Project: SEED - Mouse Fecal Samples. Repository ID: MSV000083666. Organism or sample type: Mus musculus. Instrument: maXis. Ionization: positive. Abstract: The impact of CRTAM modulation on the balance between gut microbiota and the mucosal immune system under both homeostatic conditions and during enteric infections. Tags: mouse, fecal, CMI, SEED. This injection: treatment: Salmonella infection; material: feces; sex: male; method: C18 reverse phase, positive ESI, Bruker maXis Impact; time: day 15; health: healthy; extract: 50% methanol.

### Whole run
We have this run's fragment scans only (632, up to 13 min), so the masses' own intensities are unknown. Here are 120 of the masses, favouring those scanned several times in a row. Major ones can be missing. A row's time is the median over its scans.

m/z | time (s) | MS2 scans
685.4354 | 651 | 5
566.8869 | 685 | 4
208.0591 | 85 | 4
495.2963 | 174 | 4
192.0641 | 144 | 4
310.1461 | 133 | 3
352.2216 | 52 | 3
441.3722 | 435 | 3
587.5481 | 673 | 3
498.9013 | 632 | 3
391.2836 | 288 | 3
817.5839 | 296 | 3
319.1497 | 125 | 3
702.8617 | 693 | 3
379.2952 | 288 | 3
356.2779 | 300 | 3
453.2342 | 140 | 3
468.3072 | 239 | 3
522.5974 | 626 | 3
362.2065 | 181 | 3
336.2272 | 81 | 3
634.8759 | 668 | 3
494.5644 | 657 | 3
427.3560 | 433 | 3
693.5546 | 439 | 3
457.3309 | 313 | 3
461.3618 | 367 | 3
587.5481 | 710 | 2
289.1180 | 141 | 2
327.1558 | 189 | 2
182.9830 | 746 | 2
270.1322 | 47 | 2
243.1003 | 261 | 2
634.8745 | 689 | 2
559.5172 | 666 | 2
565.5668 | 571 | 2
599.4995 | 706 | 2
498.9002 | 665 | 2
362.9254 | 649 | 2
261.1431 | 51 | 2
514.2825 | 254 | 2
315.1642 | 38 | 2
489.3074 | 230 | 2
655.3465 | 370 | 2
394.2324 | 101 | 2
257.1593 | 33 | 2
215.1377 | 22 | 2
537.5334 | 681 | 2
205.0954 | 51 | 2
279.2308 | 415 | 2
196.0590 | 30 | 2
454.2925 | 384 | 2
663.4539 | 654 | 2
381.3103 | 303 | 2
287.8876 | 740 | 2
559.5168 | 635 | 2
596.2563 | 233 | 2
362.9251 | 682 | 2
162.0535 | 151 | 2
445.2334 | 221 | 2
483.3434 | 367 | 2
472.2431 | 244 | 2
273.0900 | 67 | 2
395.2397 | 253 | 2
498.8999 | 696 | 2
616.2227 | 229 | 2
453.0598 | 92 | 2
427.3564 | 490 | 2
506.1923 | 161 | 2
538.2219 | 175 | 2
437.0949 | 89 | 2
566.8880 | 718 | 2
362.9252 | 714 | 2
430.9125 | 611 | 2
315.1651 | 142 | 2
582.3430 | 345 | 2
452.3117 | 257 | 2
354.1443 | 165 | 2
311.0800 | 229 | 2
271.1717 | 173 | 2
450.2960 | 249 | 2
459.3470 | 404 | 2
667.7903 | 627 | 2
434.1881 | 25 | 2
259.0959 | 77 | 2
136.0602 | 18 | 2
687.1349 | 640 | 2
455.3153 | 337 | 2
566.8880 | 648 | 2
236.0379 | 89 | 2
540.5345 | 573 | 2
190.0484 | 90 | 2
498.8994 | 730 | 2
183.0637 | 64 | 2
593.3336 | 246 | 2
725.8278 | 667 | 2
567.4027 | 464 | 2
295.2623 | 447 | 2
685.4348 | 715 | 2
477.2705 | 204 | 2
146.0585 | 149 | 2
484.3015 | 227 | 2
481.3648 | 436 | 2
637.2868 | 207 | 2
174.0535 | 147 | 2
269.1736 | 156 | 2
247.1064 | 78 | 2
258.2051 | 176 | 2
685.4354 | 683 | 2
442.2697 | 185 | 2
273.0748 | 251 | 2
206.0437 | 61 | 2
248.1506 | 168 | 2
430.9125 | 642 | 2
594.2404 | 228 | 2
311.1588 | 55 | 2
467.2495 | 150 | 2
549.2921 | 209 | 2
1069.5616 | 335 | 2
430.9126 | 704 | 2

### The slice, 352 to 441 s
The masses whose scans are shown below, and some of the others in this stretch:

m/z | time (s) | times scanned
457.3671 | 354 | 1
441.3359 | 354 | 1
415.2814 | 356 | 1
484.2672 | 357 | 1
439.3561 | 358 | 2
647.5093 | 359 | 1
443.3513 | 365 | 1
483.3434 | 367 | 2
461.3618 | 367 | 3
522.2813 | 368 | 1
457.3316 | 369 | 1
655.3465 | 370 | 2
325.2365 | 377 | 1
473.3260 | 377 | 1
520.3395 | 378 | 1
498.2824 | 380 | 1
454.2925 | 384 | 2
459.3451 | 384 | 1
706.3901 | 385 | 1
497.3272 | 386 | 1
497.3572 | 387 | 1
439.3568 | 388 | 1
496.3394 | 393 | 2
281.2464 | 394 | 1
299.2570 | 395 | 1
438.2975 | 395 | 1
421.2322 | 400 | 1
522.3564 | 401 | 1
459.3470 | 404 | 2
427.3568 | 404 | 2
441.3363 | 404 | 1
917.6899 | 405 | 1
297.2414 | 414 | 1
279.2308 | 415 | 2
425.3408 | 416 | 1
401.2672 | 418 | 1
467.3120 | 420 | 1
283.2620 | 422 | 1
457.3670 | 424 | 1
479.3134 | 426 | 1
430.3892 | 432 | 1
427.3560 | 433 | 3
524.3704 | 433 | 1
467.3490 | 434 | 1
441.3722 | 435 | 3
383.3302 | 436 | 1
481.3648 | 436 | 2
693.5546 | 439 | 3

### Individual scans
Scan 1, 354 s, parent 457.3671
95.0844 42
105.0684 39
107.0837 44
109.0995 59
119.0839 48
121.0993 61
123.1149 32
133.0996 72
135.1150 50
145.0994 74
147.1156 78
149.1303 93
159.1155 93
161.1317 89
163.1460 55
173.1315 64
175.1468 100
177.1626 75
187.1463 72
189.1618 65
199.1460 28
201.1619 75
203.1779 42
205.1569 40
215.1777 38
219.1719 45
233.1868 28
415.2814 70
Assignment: Ion C30H49O3+, likely [M+H]+ of C30H48O3; structure open.
Annotated peaks: 95.0844 C7H11+; 105.0684 C8H9+; 107.0837 C8H11+; 109.0995 C8H13+; 119.0839 C9H11+; 121.0993 C9H13+; 123.1149 C9H15+; 133.0996 C10H13+; 135.1150 C10H15+; 145.0994 C11H13+; 147.1156 C11H15+; 149.1303 C11H17+; 159.1155 C12H15+; 161.1317 C12H17+; 163.1460 C12H19+; 173.1315 C13H17+; 175.1468 C13H19+; 177.1626 C13H21+; 187.1463 C14H19+; 189.1618 C14H21+; 199.1460 C15H19+; 201.1619 C15H21+; 203.1779 C15H23+; 205.1569 C14H21O+; 215.1777 C16H23+; 219.1719 C15H23O+; 233.1868 C16H25O+

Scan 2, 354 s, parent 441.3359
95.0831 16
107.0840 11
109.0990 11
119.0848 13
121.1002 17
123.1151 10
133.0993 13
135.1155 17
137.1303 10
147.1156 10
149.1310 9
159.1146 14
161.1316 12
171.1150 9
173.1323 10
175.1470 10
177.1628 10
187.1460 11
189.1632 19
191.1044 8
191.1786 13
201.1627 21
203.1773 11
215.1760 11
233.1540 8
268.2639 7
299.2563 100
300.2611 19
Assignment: Ion formula C29H45O3+; adduct and structure open.
Possible structures for C29H44O3 [M+H]+ (probability): Akebonic Acid, C=C1CCC2(C(=O)O)CCC3(C)C(=CCC4C5(C)CCC(O)C(C)(C)C5CCC43C)C2C1 (11%); other (89%)
Annotated peaks: 95.0831 C7H11+; 107.0840 C8H11+; 109.0990 C8H13+; 119.0848 C9H11+; 121.1002 C9H13+; 123.1151 C9H15+; 133.0993 C10H13+; 135.1155 C10H15+; 137.1303 C10H17+; 147.1156 C11H15+; 149.1310 C11H17+; 159.1146 C12H15+; 161.1316 C12H17+; 171.1150 C13H15+; 173.1323 C13H17+; 175.1470 C13H19+; 177.1628 C13H21+; 187.1460 C14H19+; 189.1632 C14H21+; 191.1044 C12H15O2+; 191.1786 C14H23+; 201.1627 C15H21+; 203.1773 C15H23+; 215.1760 C16H23+; 299.2563 C18H35O3+

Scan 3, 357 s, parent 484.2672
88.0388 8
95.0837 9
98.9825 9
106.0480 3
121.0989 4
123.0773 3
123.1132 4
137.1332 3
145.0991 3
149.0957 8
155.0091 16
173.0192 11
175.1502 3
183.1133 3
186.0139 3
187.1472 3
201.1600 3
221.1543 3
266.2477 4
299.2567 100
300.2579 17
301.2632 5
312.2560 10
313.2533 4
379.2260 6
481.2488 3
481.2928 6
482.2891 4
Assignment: Ion formula C21H43NO9P+; adduct and structure open.
Annotated peaks: 88.0388 C3H6NO2+; 95.0837 C7H11+; 98.9825 H4O4P+; 121.0989 C9H13+; 149.0957 C10H13O+; 155.0091 C3H8O5P+; 173.0192 C3H10O6P+; 299.2567 C18H35O3+

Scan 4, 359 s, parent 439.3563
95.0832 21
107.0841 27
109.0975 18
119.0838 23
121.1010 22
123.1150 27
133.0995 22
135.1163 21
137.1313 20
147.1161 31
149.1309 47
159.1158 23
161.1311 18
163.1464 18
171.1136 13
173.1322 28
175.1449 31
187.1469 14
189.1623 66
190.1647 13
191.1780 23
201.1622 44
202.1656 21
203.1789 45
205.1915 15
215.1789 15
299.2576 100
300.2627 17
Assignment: Appears at about the same time as scan 1, and together they fit one molecule, C30H48O3, as [M+H]+ there and [M+H-H2O]+ here. That would make the ion C30H47O2+.
Annotated peaks: 95.0832 C7H11+; 107.0841 C8H11+; 119.0838 C9H11+; 121.1010 C9H13+; 123.1150 C9H15+; 133.0995 C10H13+; 135.1163 C10H15+; 137.1313 C10H17+; 147.1161 C11H15+; 149.1309 C11H17+; 159.1158 C12H15+; 161.1311 C12H17+; 163.1464 C12H19+; 171.1136 C13H15+; 173.1322 C13H17+; 175.1449 C13H19+; 187.1469 C14H19+; 189.1623 C14H21+; 191.1780 C14H23+; 201.1622 C15H21+; 203.1789 C15H23+; 205.1915 C15H25+; 215.1789 C16H23+

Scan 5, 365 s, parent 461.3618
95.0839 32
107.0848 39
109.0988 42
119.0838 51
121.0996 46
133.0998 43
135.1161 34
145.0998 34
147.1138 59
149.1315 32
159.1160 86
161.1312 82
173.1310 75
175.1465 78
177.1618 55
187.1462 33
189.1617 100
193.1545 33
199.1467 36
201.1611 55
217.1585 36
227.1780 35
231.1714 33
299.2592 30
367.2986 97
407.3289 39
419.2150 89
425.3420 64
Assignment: Tentative composition C29H49O4+.
Annotated peaks: 95.0839 C7H11+; 107.0848 C8H11+; 109.0988 C8H13+; 119.0838 C9H11+; 121.0996 C9H13+; 133.0998 C10H13+; 135.1161 C10H15+; 145.0998 C11H13+; 147.1138 C11H15+; 149.1315 C11H17+; 159.1160 C12H15+; 161.1312 C12H17+; 173.1310 C13H17+; 175.1465 C13H19+; 177.1618 C13H21+; 187.1462 C14H19+; 189.1617 C14H21+; 199.1467 C15H19+; 201.1611 C15H21+; 217.1585 C15H21O+; 227.1780 C17H23+; 231.1714 C16H23O+; 367.2986 C26H39O+; 407.3289 C29H43O+ loss of 3 H2O

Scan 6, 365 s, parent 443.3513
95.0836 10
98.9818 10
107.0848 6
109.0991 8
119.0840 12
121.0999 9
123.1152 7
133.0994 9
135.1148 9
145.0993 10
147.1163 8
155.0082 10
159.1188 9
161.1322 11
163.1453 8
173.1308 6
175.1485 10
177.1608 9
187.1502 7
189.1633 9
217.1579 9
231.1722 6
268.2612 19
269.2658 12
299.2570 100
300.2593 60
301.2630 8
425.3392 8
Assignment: Ion formula C29H47O3+; adduct and structure open.
Annotated peaks: 95.0836 C7H11+; 107.0848 C8H11+; 109.0991 C8H13+; 119.0840 C9H11+; 121.0999 C9H13+; 123.1152 C9H15+; 133.0994 C10H13+; 135.1148 C10H15+; 145.0993 C11H13+; 147.1163 C11H15+; 161.1322 C12H17+; 163.1453 C12H19+; 173.1308 C13H17+; 177.1608 C13H21+; 189.1633 C14H21+; 217.1579 C15H21O+; 231.1722 C16H23O+; 299.2570 C18H35O3+; 425.3392 C29H45O2+ loss of H2O

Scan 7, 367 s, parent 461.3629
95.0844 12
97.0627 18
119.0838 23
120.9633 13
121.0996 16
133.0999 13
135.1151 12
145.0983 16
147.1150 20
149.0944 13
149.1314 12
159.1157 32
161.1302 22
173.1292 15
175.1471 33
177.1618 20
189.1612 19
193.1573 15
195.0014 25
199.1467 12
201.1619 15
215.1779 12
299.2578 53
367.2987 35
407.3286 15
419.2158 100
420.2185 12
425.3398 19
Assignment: Tentative composition C29H49O4+.
Annotated peaks: 95.0844 C7H11+; 97.0627 C6H9O+; 119.0838 C9H11+; 121.0996 C9H13+; 133.0999 C10H13+; 135.1151 C10H15+; 145.0983 C11H13+; 147.1150 C11H15+; 149.0944 C10H13O+; 149.1314 C11H17+; 159.1157 C12H15+; 161.1302 C12H17+; 173.1292 C13H17+; 175.1471 C13H19+; 177.1618 C13H21+; 189.1612 C14H21+; 193.1573 C13H21O+; 199.1467 C15H19+; 201.1619 C15H21+; 215.1779 C16H23+; 299.2578 C18H35O3+; 367.2987 C26H39O+; 407.3286 C29H43O+ loss of 3 H2O; 425.3398 C29H45O2+ loss of 2 H2O

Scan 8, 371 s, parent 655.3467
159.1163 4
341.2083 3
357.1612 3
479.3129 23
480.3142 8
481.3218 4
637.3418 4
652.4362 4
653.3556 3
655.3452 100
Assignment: Ion C35H52NaO10+, likely [M+Na]+ of C35H52O10; structure open.
Annotated peaks: 159.1163 C12H15+; 655.3452 C35H52NaO10+ (precursor)

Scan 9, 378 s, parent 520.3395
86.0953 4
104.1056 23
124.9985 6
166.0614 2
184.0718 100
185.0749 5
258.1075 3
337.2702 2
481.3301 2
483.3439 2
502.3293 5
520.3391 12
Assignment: Lipid: LPC 18:2 (C26H50NO7P, [M+H]+).
Annotated peaks: 86.0953 C5H12N+; 104.1056 C5H14NO+; 124.9985 C2H6O4P+; 520.3391 C26H51NO7P+ (precursor)

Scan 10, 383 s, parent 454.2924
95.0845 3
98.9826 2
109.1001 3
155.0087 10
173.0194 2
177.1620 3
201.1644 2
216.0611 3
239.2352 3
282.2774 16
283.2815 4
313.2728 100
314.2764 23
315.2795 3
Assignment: Lipid: LPE 16:0 (C21H44NO7P, [M+H]+). Branching and the place of the chain on the backbone are not determined.
Annotated peaks: 155.0087 C3H8O5P+; 282.2774 C18H36NO+; 313.2728 C19H37O3+

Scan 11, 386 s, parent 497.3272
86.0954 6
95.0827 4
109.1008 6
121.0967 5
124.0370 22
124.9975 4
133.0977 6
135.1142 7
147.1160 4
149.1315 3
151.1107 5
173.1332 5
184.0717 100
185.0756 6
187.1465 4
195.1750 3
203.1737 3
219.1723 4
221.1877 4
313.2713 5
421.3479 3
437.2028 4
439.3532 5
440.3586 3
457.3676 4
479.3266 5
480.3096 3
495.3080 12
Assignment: Small ions: 109.1008 C8H13+, 86.0954 C5H12N+.

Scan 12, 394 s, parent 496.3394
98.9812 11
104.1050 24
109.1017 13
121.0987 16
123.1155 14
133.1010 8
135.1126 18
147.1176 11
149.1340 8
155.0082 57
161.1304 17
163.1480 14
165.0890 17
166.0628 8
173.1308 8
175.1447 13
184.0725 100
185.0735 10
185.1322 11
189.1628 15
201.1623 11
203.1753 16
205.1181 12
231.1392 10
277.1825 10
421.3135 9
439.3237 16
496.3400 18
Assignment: LPC 16:0, C24H50NO7P, [M+H]+; lysophosphatidylcholine by its class-specific fragments.
Annotated peaks: 104.1050 C5H14NO+; 121.0987 C9H13+; 123.1155 C9H15+; 133.1010 C10H13+; 155.0082 C3H8O5P+; 161.1304 C12H17+; 163.1480 C12H19+; 165.0890 C10H13O2+; 166.0628 C12H8N+; 173.1308 C13H17+; 175.1447 C13H19+; 185.1322 C14H17+; 189.1628 C14H21+; 201.1623 C15H21+; 203.1753 C15H23+; 205.1181 C13H17O2+; 496.3400 C24H51NO7P+ (precursor)

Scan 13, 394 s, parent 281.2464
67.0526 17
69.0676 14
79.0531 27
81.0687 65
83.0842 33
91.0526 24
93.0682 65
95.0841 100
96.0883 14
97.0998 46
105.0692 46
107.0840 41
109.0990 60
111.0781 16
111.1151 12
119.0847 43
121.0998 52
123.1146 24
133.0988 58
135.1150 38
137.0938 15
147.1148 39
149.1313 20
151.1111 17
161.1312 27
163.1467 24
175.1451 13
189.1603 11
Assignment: Ion formula C18H33O2+; adduct and structure open. Class: Fatty Acyls.
Annotated peaks: 67.0526 C5H7+; 69.0676 C5H9+; 79.0531 C6H7+; 81.0687 C6H9+; 83.0842 C6H11+; 91.0526 C7H7+; 93.0682 C7H9+; 95.0841 C7H11+; 97.0998 C7H13+; 105.0692 C8H9+; 107.0840 C8H11+; 109.0990 C8H13+; 111.0781 C7H11O+; 111.1151 C8H15+; 119.0847 C9H11+; 121.0998 C9H13+; 123.1146 C9H15+; 133.0988 C10H13+; 135.1150 C10H15+; 137.0938 C9H13O+; 147.1148 C11H15+; 149.1313 C11H17+; 151.1111 C10H15O+; 163.1467 C12H19+

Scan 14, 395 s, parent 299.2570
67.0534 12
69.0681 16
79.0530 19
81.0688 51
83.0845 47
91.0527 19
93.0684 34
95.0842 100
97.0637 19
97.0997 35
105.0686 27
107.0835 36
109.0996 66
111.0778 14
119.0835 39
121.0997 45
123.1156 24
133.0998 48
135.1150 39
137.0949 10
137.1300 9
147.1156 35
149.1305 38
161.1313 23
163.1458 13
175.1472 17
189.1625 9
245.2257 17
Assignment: A weak lead: FA 18:1;O, C18H34O3, [M+H]+.
Annotated peaks: 67.0534 C5H7+; 69.0681 C5H9+; 79.0530 C6H7+; 81.0688 C6H9+; 83.0845 C6H11+; 91.0527 C7H7+; 93.0684 C7H9+; 95.0842 C7H11+; 97.0637 C6H9O+; 97.0997 C7H13+; 105.0686 C8H9+; 107.0835 C8H11+; 109.0996 C8H13+; 111.0778 C7H11O+; 119.0835 C9H11+; 121.0997 C9H13+; 123.1156 C9H15+; 133.0998 C10H13+; 135.1150 C10H15+; 137.0949 C9H13O+; 137.1300 C10H17+; 147.1156 C11H15+; 149.1305 C11H17+; 161.1313 C12H17+; 163.1458 C12H19+; 245.2257 C18H29+ loss of 3 H2O

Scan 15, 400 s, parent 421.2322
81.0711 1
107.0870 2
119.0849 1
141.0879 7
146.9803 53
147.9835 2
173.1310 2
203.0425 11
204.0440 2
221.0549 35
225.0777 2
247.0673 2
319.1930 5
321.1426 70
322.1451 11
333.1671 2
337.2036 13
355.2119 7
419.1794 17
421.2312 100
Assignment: Ion C18H39NaO7P+, likely [M+Na]+ of C18H39O7P; structure open. Class: Organic phosphoric acids and derivatives.
Possible structures for C18H39O7P [M+Na]+ (probability): Tri(butoxyethyl)phosphate, CCCCOCCOP(=O)(OCCOCCCC)OCCOCCCC (17%); other (83%)
Annotated peaks: 146.9803 C2H5NaO4P+; 321.1426 C12H27NaO6P+; 421.2312 C18H39NaO7P+ (precursor)

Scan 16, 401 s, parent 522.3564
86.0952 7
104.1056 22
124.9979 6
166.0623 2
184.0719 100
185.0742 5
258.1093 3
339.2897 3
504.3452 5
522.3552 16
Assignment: lysophosphatidylcholine; LPC 18:1; C26H52NO7P; [M+H]+. The chain is known only by its carbons and double bonds.
Annotated peaks: 86.0952 C5H12N+; 104.1056 C5H14NO+; 124.9979 C2H6O4P+; 522.3552 C26H53NO7P+ (precursor)

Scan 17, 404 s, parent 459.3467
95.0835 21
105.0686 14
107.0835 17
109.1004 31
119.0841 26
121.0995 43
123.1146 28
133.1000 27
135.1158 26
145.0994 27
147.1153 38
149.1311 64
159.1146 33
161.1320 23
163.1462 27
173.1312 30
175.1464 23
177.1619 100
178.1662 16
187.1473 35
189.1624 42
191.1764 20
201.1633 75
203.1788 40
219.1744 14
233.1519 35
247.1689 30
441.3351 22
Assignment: Ion C29H47O4+, likely [M+H]+ of C29H46O4; structure open.
Annotated peaks: 95.0835 C7H11+; 105.0686 C8H9+; 107.0835 C8H11+; 109.1004 C8H13+; 119.0841 C9H11+; 121.0995 C9H13+; 123.1146 C9H15+; 133.1000 C10H13+; 135.1158 C10H15+; 145.0994 C11H13+; 147.1153 C11H15+; 149.1311 C11H17+; 159.1146 C12H15+; 161.1320 C12H17+; 163.1462 C12H19+; 173.1312 C13H17+; 175.1464 C13H19+; 177.1619 C13H21+; 187.1473 C14H19+; 189.1624 C14H21+; 191.1764 C14H23+; 201.1633 C15H21+; 203.1788 C15H23+; 233.1519 C15H21O2+; 247.1689 C16H23O2+; 441.3351 C29H45O3+ loss of H2O

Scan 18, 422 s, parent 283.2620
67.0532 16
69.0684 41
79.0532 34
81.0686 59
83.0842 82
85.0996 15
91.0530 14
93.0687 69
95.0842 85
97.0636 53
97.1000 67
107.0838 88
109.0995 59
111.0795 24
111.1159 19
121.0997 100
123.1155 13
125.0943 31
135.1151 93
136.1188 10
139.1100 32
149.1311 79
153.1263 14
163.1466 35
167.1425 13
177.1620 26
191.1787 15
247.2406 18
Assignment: Ion formula C18H35O2+; adduct and structure open.
Annotated peaks: 67.0532 C5H7+; 69.0684 C5H9+; 79.0532 C6H7+; 81.0686 C6H9+; 83.0842 C6H11+; 85.0996 C6H13+; 91.0530 C7H7+; 93.0687 C7H9+; 95.0842 C7H11+; 97.0636 C6H9O+; 97.1000 C7H13+; 107.0838 C8H11+; 109.0995 C8H13+; 111.0795 C7H11O+; 111.1159 C8H15+; 121.0997 C9H13+; 123.1155 C9H15+; 125.0943 C8H13O+; 135.1151 C10H15+; 139.1100 C9H15O+; 149.1311 C11H17+; 153.1263 C10H17O+; 167.1425 C11H19O+; 247.2406 C18H31+ loss of 2 H2O

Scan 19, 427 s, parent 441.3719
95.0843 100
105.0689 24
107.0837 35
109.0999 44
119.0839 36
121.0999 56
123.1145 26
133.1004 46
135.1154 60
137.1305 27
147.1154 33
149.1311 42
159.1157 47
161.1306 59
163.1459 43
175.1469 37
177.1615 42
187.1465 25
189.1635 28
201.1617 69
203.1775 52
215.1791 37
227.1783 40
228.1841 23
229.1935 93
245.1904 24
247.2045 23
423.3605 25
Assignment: Neutral formula C30H48O2 ([M+H]+); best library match Soyaspongenol C, SMILES CC12CCC3C(C)(CO)C(O)CCC3(C)C1CC=C1C3CC(C)(C)C=CC3(C)CCC12C.
Annotated peaks: 95.0843 C7H11+; 105.0689 C8H9+; 107.0837 C8H11+; 109.0999 C8H13+; 119.0839 C9H11+; 121.0999 C9H13+; 123.1145 C9H15+; 133.1004 C10H13+; 135.1154 C10H15+; 137.1305 C10H17+; 147.1154 C11H15+; 149.1311 C11H17+; 159.1157 C12H15+; 161.1306 C12H17+; 163.1459 C12H19+; 175.1469 C13H19+; 177.1615 C13H21+; 187.1465 C14H19+; 189.1635 C14H21+; 201.1617 C15H21+; 203.1775 C15H23+; 215.1791 C16H23+; 227.1783 C17H23+; 229.1935 C17H25+; 247.2045 C17H27O+; 423.3605 C30H47O+ loss of H2O

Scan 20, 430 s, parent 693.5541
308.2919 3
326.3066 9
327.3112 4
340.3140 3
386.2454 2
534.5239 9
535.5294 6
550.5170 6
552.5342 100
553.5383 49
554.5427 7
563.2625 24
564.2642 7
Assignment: [M+H]+ of PE-Cer 35:0;O3, C37H77N2O7P.
Annotated peaks: 550.5170 C35H68NO3+

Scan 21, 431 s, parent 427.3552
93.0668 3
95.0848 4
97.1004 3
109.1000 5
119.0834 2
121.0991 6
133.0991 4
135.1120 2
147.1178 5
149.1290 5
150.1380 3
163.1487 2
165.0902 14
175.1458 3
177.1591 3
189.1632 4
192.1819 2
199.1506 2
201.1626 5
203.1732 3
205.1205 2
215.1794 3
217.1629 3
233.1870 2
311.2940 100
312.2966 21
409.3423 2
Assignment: Ion formula C29H47O2+; adduct and structure open. This scan alone may not settle the call.
Annotated peaks: 95.0848 C7H11+; 109.1000 C8H13+; 121.0991 C9H13+; 133.0991 C10H13+; 165.0902 C10H13O2+; 201.1626 C15H21+; 311.2940 C20H39O2+

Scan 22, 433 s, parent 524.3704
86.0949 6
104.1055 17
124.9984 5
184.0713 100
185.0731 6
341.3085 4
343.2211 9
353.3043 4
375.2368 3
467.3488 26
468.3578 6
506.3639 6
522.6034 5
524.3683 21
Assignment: Lipid: LPC 18:0 (C26H54NO7P, [M+H]+). Branching and the place of the chain on the backbone are not determined.
Annotated peaks: 86.0949 C5H12N+; 104.1055 C5H14NO+; 124.9984 C2H6O4P+; 184.0713 C5H15NO4P+; 343.2211 C15H36O6P+; 467.3488 C24H52O6P+ loss of C2H3NO; 524.3683 C26H55NO7P+ (precursor)

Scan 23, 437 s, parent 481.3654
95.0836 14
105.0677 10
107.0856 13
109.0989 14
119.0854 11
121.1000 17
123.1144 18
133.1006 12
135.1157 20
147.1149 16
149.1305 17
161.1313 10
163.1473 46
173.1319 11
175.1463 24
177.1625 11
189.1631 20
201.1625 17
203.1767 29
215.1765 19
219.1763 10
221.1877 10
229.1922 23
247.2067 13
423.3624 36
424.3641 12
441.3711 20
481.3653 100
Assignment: Ion C30H50NaO3+, likely [M+Na]+ of C30H50O3; structure open.
Annotated peaks: 107.0856 C8H11+; 119.0854 C9H11+; 121.1000 C9H13+; 133.1006 C10H13+; 135.1157 C10H15+; 147.1149 C11H15+; 149.1305 C11H17+; 161.1313 C12H17+; 163.1473 C12H19+; 173.1319 C13H17+; 175.1463 C13H19+; 177.1625 C13H21+; 189.1631 C14H21+; 201.1625 C15H21+; 221.1877 C15H25O+; 441.3711 C30H49O2+ loss of HNaO; 481.3653 C30H50NaO3+ (precursor)

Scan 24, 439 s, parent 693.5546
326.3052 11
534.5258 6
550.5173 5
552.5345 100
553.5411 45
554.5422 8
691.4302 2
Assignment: Ion C37H78N2O7P+, likely [M+H]+ of C37H77N2O7P; structure open. This scan alone may not settle the call.

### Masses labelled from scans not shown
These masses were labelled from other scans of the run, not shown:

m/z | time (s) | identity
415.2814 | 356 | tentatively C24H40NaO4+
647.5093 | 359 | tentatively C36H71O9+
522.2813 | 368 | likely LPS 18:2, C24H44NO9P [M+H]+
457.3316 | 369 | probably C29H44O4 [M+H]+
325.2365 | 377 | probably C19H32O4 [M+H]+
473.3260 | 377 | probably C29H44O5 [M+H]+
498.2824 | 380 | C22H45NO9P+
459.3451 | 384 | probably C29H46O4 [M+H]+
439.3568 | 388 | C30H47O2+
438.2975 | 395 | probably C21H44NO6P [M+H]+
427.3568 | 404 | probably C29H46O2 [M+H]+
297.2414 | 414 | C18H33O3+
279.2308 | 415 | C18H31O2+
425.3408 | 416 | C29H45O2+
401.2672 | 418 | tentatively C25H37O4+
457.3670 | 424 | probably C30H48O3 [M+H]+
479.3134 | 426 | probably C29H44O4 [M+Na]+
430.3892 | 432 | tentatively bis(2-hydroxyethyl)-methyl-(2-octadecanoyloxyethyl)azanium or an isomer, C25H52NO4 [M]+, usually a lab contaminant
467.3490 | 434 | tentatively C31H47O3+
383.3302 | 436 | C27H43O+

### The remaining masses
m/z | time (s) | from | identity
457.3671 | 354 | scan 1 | probably C30H48O3 [M+H]+
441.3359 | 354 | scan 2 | C29H45O3+
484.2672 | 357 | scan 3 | C21H43NO9P+
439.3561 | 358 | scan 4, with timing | probably [M+H-H2O]+ of the molecule that gives 457.3671 (C30H48O3)
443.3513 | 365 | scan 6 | C29H47O3+
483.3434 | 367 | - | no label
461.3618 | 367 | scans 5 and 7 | tentatively C29H49O4+
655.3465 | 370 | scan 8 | probably C35H52O10 [M+Na]+
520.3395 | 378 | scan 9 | LPC 18:2, C26H50NO7P [M+H]+
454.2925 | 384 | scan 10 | LPE 16:0, C21H44NO7P [M+H]+
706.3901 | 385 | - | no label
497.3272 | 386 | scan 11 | no label
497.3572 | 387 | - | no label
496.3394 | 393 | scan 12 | LPC 16:0, C24H50NO7P [M+H]+
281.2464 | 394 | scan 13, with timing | probably [M+H-H2O]+ of the molecule that gives 299.2570 (tentatively FA 18:1;O)
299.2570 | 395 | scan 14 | tentatively FA 18:1;O, C18H34O3 [M+H]+
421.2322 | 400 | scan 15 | probably C18H39O7P [M+Na]+
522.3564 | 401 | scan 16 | LPC 18:1, C26H52NO7P [M+H]+
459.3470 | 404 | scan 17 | probably C29H46O4 [M+H]+
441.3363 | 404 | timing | probably [M+H-H2O]+ of the molecule that gives 459.3470 (C29H46O4)
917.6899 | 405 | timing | probably [2M+H]+ of the molecule that gives 459.3470 (C29H46O4)
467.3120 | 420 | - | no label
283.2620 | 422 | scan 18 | C18H35O2+
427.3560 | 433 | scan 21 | probably C29H47O2+
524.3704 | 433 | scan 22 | LPC 18:0, C26H54NO7P [M+H]+
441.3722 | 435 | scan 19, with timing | putatively Soyaspongenol C, C30H48O2 [M+H]+, though it may just be [M+H-H2O]+ of the molecule that gives 481.3648 (C30H50O3)
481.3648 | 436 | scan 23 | probably C30H50O3 [M+Na]+
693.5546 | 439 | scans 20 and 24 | PE-Cer 35:0;O3, C37H77N2O7P [M+H]+

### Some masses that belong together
- At 354 s, 2 masses probably come from one molecule, C30H48O3: 457.3671 [M+H]+ and 439.3561 [M+H-H2O]+.
- At 395 s, 2 masses probably come from one molecule, tentatively FA 18:1;O (C18H34O3): 299.2570 [M+H]+ and 281.2464 [M+H-H2O]+.
- At 404 s, 3 masses probably come from one molecule, C29H46O4: 459.3470 [M+H]+, 441.3363 [M+H-H2O]+ and 917.6899 [2M+H]+.